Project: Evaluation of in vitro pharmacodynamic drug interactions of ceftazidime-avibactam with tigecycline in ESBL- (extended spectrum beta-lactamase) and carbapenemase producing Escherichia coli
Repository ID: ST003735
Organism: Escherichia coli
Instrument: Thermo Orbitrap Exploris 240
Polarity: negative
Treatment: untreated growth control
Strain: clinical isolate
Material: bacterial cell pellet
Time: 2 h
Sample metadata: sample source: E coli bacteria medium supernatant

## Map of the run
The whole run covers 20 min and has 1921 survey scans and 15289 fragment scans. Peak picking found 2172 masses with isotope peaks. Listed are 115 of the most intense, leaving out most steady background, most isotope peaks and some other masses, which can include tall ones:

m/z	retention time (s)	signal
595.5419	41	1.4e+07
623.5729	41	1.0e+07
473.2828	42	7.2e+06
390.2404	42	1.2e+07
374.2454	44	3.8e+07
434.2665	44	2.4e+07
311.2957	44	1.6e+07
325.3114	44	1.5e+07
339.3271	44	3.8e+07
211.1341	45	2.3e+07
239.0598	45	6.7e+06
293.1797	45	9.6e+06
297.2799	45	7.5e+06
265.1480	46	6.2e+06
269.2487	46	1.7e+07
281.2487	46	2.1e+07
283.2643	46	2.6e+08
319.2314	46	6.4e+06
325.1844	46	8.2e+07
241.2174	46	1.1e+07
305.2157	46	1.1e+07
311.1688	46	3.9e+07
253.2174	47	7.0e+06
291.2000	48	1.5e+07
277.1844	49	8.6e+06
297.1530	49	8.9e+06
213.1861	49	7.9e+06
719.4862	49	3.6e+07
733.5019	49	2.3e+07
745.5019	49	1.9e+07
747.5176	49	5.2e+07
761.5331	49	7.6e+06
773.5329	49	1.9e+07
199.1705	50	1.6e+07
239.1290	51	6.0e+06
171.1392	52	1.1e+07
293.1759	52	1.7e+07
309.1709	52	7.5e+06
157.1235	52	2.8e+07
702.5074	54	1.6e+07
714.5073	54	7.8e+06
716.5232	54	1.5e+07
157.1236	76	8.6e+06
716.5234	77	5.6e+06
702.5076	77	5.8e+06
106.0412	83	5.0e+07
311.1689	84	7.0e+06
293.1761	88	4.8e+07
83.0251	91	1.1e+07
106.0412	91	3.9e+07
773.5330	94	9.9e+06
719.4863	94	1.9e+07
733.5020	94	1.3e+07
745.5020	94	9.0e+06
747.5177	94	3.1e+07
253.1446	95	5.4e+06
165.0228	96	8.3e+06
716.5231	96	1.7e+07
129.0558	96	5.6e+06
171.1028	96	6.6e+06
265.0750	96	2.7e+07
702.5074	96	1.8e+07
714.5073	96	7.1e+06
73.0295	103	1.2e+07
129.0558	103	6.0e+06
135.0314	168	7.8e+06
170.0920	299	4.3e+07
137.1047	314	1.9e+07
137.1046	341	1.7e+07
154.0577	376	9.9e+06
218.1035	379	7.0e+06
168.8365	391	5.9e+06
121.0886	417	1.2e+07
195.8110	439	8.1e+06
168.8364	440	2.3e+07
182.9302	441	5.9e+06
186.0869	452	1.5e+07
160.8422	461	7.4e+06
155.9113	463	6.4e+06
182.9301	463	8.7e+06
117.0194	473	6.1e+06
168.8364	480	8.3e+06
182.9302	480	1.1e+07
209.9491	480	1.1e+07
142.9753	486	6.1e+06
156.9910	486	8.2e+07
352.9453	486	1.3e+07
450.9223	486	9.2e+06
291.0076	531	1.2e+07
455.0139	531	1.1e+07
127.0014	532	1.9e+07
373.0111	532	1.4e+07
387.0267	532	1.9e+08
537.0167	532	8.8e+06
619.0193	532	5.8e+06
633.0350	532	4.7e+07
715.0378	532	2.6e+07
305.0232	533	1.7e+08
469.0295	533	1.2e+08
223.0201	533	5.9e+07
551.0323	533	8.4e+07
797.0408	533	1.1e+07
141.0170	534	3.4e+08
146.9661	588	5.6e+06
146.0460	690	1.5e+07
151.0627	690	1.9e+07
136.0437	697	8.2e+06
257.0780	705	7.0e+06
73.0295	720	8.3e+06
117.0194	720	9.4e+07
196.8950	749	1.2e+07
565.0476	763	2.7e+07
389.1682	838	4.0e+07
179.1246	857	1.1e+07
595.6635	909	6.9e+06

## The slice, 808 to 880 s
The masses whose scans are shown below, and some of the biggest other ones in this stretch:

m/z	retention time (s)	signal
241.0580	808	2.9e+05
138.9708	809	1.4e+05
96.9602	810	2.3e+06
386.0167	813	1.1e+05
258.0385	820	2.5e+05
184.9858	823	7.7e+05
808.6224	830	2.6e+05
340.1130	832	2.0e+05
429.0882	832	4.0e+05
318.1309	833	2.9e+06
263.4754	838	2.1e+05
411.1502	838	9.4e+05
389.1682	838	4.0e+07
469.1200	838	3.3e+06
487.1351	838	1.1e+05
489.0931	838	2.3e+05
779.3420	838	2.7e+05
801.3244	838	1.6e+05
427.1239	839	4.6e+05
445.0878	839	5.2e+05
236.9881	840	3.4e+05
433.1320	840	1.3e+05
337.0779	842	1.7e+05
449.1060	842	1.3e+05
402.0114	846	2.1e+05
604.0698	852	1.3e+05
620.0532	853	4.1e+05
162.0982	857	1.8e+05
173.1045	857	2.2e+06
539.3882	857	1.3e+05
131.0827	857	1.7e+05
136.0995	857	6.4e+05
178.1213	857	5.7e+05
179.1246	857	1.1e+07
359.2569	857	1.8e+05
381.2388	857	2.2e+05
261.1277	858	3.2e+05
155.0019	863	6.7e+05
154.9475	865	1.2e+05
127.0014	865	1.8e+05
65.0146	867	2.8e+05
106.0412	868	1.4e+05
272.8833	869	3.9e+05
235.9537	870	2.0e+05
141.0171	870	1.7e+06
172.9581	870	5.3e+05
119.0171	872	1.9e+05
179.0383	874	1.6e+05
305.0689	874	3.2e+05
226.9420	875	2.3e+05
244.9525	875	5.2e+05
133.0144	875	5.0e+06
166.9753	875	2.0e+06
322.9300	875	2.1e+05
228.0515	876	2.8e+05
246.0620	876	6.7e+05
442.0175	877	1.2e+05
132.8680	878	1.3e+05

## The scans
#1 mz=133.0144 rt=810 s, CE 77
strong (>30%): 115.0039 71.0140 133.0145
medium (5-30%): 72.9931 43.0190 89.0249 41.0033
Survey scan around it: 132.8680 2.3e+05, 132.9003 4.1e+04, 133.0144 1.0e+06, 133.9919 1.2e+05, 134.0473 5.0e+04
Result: Putatively Malic acid (C4H6O5, [M-H]-): O=C(O)CC(O)C(=O)O. (Hydroxy acids and derivatives).
Peaks: 133.0145: precursor | 115.0039: C4H3O4- loss of H2O | 89.0249: C3H5O3- loss of CO2 | 72.9931: C2HO3- loss of C2H4O2 | 71.0140: C3H3O2- loss of CH2O3 | 43.0190: C2H3O- loss of C2H2O4 | 41.0033: C2HO- loss of C2H4O4

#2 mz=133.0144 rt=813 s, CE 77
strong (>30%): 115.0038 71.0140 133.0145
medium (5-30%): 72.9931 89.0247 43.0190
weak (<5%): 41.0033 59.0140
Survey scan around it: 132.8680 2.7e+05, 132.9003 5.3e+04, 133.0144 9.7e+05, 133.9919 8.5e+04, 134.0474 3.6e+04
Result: Neutral formula C4H6O5 ([M-H]-); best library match Malic acid, SMILES O=C(O)CC(O)C(=O)O. Stereochemistry is not determined. Compound class: Organic acids and derivatives / Hydroxy acids and derivatives.
Peaks: 133.0145: precursor | 115.0038: C4H3O4- loss of H2O | 89.0247: C3H5O3- loss of CO2 | 72.9931: C2HO3- loss of C2H4O2 | 71.0140: C3H3O2- loss of CH2O3 | 59.0140: C2H3O2- acetate or sugar cross-ring ion | 43.0190: C2H3O- loss of C2H2O4 | 41.0033: C2HO- loss of C2H4O4

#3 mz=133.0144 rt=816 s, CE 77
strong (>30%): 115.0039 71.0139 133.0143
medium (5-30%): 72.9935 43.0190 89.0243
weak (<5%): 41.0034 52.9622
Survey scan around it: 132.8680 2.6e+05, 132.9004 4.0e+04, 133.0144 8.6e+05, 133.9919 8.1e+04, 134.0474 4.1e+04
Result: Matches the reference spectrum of Malic acid. Formula C4H6O5, ion [M-H]-, structure O=C(O)CC(O)C(=O)O.
Peaks: 133.0143: precursor | 115.0039: C4H3O4- loss of H2O | 89.0243: C3H5O3- loss of CO2 | 72.9935: C2HO3- loss of C2H4O2 | 71.0139: C3H3O2- loss of CH2O3 | 43.0190: C2H3O- loss of C2H2O4 | 41.0034: C2HO- loss of C2H4O4

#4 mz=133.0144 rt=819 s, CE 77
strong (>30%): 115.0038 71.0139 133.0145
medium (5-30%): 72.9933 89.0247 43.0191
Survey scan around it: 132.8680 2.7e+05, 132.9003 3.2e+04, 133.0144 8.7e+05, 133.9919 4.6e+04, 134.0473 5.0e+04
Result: [M-H]-, C4H6O5, O=C(O)CC(O)C(=O)O, Malic acid [level 2].
Peaks: 133.0145: precursor | 115.0038: C4H3O4- loss of H2O | 89.0247: C3H5O3- loss of CO2 | 72.9933: C2HO3- loss of C2H4O2 | 71.0139: C3H3O2- loss of CH2O3 | 43.0191: C2H3O- loss of C2H2O4

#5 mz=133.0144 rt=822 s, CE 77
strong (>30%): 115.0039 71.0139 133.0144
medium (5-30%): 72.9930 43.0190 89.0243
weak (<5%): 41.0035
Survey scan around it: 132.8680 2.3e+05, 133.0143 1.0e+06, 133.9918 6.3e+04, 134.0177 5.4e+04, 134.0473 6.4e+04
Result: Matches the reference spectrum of Malic acid. Formula C4H6O5, ion [M-H]-, structure O=C(O)CC(O)C(=O)O. Compound class: Organic acids and derivatives / Hydroxy acids and derivatives.
Peaks: 133.0144: precursor | 115.0039: C4H3O4- loss of H2O | 89.0243: C3H5O3- loss of CO2 | 72.9930: C2HO3- loss of C2H4O2 | 71.0139: C3H3O2- loss of CH2O3 | 43.0190: C2H3O- loss of C2H2O4 | 41.0035: C2HO- loss of C2H4O4

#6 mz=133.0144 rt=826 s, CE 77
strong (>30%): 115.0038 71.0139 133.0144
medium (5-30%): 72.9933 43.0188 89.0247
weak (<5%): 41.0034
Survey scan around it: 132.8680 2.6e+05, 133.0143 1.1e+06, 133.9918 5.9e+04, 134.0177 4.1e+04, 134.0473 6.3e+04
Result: [M-H]-, C4H6O5, O=C(O)CC(O)C(=O)O, Malic acid [level 2] Regioisomers cannot be ruled out by MS2. Belongs to Hydroxy acids and derivatives.
Peaks: 133.0144: precursor | 115.0038: C4H3O4- loss of H2O | 89.0247: C3H5O3- loss of CO2 | 72.9933: C2HO3- loss of C2H4O2 | 71.0139: C3H3O2- loss of CH2O3 | 43.0188: C2H3O- loss of C2H2O4 | 41.0034: C2HO- loss of C2H4O4

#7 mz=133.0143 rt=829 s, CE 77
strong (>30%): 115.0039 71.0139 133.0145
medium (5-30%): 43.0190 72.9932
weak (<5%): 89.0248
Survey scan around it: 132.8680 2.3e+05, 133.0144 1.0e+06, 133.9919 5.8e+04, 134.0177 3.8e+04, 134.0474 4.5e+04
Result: Putatively Malic acid (C4H6O5, [M-H]-): O=C(O)CC(O)C(=O)O. (Organic acids and derivatives > Hydroxy acids and derivatives).
Peaks: 133.0145: precursor | 115.0039: C4H3O4- loss of H2O | 89.0248: C3H5O3- loss of CO2 | 72.9932: C2HO3- loss of C2H4O2 | 71.0139: C3H3O2- loss of CH2O3 | 43.0190: C2H3O- loss of C2H2O4

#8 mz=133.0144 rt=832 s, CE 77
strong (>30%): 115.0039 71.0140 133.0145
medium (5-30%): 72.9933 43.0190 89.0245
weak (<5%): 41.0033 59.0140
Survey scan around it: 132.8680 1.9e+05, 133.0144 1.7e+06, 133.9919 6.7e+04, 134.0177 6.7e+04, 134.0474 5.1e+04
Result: Neutral formula C4H6O5 ([M-H]-); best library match Malic acid, SMILES O=C(O)CC(O)C(=O)O. A positional isomer or stereoisomer could give the same spectrum.
Peaks: 133.0145: precursor | 115.0039: C4H3O4- loss of H2O | 89.0245: C3H5O3- loss of CO2 | 72.9933: C2HO3- loss of C2H4O2 | 71.0140: C3H3O2- loss of CH2O3 | 59.0140: C2H3O2- acetate or sugar cross-ring ion | 43.0190: C2H3O- loss of C2H2O4 | 41.0033: C2HO- loss of C2H4O4

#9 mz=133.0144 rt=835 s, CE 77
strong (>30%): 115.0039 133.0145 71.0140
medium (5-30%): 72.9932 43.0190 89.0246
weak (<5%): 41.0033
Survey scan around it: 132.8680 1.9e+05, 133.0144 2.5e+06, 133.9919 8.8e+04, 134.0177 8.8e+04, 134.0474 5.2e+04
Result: Level 2: Malic acid | C4H6O5 | [M-H]- | OC(=O)CC(O)C(=O)O A positional isomer or stereoisomer could give the same spectrum.
Peaks: 133.0145: precursor | 115.0039: C4H3O4- loss of H2O | 89.0246: C3H5O3- loss of CO2 | 72.9932: C2HO3- loss of C2H4O2 | 71.0140: C3H3O2- loss of CH2O3 | 43.0190: C2H3O- loss of C2H2O4 | 41.0033: C2HO- loss of C2H4O4

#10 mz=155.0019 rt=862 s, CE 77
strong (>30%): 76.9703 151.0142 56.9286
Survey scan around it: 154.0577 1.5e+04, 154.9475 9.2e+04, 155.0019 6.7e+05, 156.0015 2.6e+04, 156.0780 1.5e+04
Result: Ion formula probably C3H7O5S-.
Chance of each structure for C3H8O5S [M-H]-: methyl 2,2-dihydroxyethanesulfonate, COS(=O)(=O)CC(O)O (0.14) | 2-hydroxypropan-2-yl hydrogen sulfate, CC(C)(O)OS(=O)(=O)O (0.03) | other (0.83)
Peaks: 76.9703: CHO2S- loss of C2H6O3

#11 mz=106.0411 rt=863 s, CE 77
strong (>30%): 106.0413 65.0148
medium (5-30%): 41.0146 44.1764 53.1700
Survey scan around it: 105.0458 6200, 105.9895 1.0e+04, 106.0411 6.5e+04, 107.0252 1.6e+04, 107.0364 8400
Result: Ion C5H4N3-, likely [M-H]- of C5H5N3; structure open.
Chance of each structure for C5H5N3 [M-H]-: 5-ethynyl-1H-imidazol-2-amine, C#Cc1cnc(N)[nH]1 (0.10) | CC(CC#N)=NC#N (in silico) (0.04) | other (0.86)
Peaks: 106.0413: precursor | 65.0148: C3HN2- loss of C2H3N

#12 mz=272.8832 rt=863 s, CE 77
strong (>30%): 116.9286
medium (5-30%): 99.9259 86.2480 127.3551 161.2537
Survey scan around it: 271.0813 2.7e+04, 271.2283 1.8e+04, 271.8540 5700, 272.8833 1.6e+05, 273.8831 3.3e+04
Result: Likely inorganic or metal-containing ion. This scan alone may not settle the call.

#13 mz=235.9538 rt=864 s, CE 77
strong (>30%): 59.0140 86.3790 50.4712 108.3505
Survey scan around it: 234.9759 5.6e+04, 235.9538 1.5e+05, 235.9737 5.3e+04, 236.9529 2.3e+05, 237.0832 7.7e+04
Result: Likely inorganic or metal-containing ion. This scan alone may not settle the call.

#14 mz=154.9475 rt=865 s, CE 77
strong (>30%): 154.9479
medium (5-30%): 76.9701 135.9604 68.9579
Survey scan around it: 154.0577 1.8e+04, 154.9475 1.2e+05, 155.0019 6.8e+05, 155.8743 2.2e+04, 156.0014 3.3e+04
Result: Ion formula probably C2H3O4S2-. This ion alone may not settle the call. The spectrum may be mixed.

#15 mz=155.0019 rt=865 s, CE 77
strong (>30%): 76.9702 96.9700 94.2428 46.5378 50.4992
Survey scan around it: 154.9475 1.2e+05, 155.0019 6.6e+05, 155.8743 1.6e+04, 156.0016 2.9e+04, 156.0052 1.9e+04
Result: Ion formula probably C3H7O5S-. This scan alone may not settle the call.

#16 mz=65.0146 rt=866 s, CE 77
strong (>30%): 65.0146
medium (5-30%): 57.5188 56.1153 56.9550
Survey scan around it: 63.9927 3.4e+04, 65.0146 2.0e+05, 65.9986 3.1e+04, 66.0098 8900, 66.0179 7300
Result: Ion formula probably C3HN2-. This scan alone may not settle the call.

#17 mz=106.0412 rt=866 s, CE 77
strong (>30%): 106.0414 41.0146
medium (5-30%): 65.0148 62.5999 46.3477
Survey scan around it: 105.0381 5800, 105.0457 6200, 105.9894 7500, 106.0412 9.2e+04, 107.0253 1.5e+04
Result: Ion C5H4N3-, likely [M-H]- of C5H5N3; structure open.
Chance of each structure for C5H5N3 [M-H]-: 5-ethynyl-1H-imidazol-2-amine, C#Cc1cnc(N)[nH]1 (0.10) | CC(CC#N)=NC#N (in silico) (0.04) | other (0.86)
Peaks: 106.0414: precursor | 65.0148: C3HN2- loss of C2H3N

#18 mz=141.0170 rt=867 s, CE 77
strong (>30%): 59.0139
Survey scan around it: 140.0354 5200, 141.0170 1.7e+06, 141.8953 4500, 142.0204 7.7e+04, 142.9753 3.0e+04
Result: Ion formula probably C4H6NaO4-. This ion alone may not settle the call.
Peaks: 59.0139: C2H3O2- loss of C2H3NaO2

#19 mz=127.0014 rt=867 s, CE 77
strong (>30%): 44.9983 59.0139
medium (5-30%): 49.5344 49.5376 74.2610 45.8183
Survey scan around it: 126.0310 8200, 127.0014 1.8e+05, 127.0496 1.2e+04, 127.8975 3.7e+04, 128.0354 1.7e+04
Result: Probably not a sample metabolite as such: salt cluster ion, C3H4O4Na-.

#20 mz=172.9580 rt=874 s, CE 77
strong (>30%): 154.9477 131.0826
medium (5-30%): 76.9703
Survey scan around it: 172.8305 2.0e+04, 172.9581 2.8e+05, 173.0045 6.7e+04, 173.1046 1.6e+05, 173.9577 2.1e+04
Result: Ion formula C2H5O5S2-; adduct and structure open. This scan alone may not settle the call.
Peaks: 154.9477: C2H3O4S2- loss of H2O | 76.9703: CHO2S- loss of CH4O3S

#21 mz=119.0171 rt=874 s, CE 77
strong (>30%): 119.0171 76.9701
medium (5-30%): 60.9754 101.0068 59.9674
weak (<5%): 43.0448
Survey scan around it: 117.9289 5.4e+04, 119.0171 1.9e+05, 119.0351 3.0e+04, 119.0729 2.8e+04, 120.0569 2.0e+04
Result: Ion formula probably C4H7O2S-. Likely class: Sulfonyls.
Peaks: 119.0171: precursor | 101.0068: C4H5OS- loss of H2O | 76.9701: CHO2S- loss of C3H6 | 60.9754: CHOS- loss of C3H6O

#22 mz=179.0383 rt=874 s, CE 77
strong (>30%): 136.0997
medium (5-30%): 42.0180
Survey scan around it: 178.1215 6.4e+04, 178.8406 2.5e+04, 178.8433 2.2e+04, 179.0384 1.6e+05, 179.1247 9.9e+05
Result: Ion formula probably C6H11O4S-. This ion alone may not settle the call. Much of the strong signal is not assigned to this ion. The spectrum may be mixed.

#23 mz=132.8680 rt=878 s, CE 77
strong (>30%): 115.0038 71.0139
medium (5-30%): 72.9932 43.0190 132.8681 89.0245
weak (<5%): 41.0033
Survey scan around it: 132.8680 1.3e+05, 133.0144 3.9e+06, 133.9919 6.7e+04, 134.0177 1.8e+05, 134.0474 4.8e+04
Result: No annotation. The spectrum may be mixed.

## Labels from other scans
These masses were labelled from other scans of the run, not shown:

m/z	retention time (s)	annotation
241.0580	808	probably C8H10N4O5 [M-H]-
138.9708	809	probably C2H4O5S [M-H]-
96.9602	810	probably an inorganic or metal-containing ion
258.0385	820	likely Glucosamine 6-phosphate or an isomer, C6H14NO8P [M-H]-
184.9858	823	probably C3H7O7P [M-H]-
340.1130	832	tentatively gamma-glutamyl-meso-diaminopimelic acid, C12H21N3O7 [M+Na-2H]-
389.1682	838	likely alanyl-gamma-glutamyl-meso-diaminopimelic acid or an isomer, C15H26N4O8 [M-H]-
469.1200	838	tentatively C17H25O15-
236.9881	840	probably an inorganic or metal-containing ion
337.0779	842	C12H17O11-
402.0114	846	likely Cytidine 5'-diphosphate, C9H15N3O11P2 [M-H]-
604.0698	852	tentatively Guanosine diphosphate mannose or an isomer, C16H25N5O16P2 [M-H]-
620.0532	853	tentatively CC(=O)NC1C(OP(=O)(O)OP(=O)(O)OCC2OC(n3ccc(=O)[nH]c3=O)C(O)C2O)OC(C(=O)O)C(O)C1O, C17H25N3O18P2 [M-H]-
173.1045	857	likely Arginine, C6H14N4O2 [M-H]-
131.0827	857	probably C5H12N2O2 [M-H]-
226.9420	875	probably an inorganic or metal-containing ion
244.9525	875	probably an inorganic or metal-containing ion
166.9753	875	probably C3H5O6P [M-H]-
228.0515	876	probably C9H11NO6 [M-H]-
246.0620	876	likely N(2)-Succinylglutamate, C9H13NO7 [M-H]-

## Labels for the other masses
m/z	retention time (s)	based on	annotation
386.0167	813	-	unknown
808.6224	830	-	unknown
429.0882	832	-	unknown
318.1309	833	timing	probably [M-H]- of the molecule that gives 340.1130 (tentatively gamma-glutamyl-meso-diaminopimelic acid)
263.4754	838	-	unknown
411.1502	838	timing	probably [M+Na-2H]- of the molecule that gives 389.1682 (C15H26N4O8)
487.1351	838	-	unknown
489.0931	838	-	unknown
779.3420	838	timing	probably [2M-H]- of the molecule that gives 389.1682 (C15H26N4O8)
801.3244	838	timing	probably [2M+Na-2H]- of the molecule that gives 389.1682 (C15H26N4O8)
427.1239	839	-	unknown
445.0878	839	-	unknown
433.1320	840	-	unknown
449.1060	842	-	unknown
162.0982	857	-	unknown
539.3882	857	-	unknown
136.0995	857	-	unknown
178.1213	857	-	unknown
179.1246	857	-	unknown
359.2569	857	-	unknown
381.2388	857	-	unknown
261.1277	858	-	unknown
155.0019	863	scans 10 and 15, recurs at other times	tentatively C3H7O5S- (perhaps background, or a peak's tail)
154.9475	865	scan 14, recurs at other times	tentatively C2H3O4S2- (the spectrum may be mixed) (perhaps background, or a peak's tail)
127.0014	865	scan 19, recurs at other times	probably a salt cluster ion (perhaps background, or a peak's tail)
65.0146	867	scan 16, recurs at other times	tentatively C3HN2- (perhaps background, or a peak's tail)
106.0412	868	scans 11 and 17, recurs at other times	probably C5H5N3 [M-H]- (perhaps background, or a peak's tail)
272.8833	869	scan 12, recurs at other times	probably an inorganic or metal-containing ion (perhaps background, or a peak's tail)
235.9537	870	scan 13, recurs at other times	probably an inorganic or metal-containing ion (perhaps background, or a peak's tail)
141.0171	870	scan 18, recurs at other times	tentatively C4H6NaO4- (perhaps background, or a peak's tail)
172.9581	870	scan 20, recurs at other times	probably C2H5O5S2- (perhaps background, or a peak's tail)
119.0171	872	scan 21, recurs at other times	tentatively C4H7O2S- (perhaps background, or a peak's tail)
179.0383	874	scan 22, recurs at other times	tentatively C6H11O4S- (the spectrum may be mixed) (perhaps background, or a peak's tail)
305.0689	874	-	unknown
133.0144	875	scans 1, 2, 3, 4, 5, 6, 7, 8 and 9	putatively Malic acid, C4H6O5 [M-H]-
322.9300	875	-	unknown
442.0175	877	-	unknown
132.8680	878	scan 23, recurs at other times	unknown (perhaps background, or a peak's tail)

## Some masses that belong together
- At 832 s, 2 masses probably come from one molecule, tentatively gamma-glutamyl-meso-diaminopimelic acid (C12H21N3O7): 340.1130 [M+Na-2H]- and 318.1309 [M-H]-.
- At 838 s, 4 masses probably come from one molecule, likely alanyl-gamma-glutamyl-meso-diaminopimelic acid or an isomer (C15H26N4O8): 389.1682 [M-H]-, 411.1502 [M+Na-2H]-, 779.3420 [2M-H]- and 801.3244 [2M+Na-2H]-.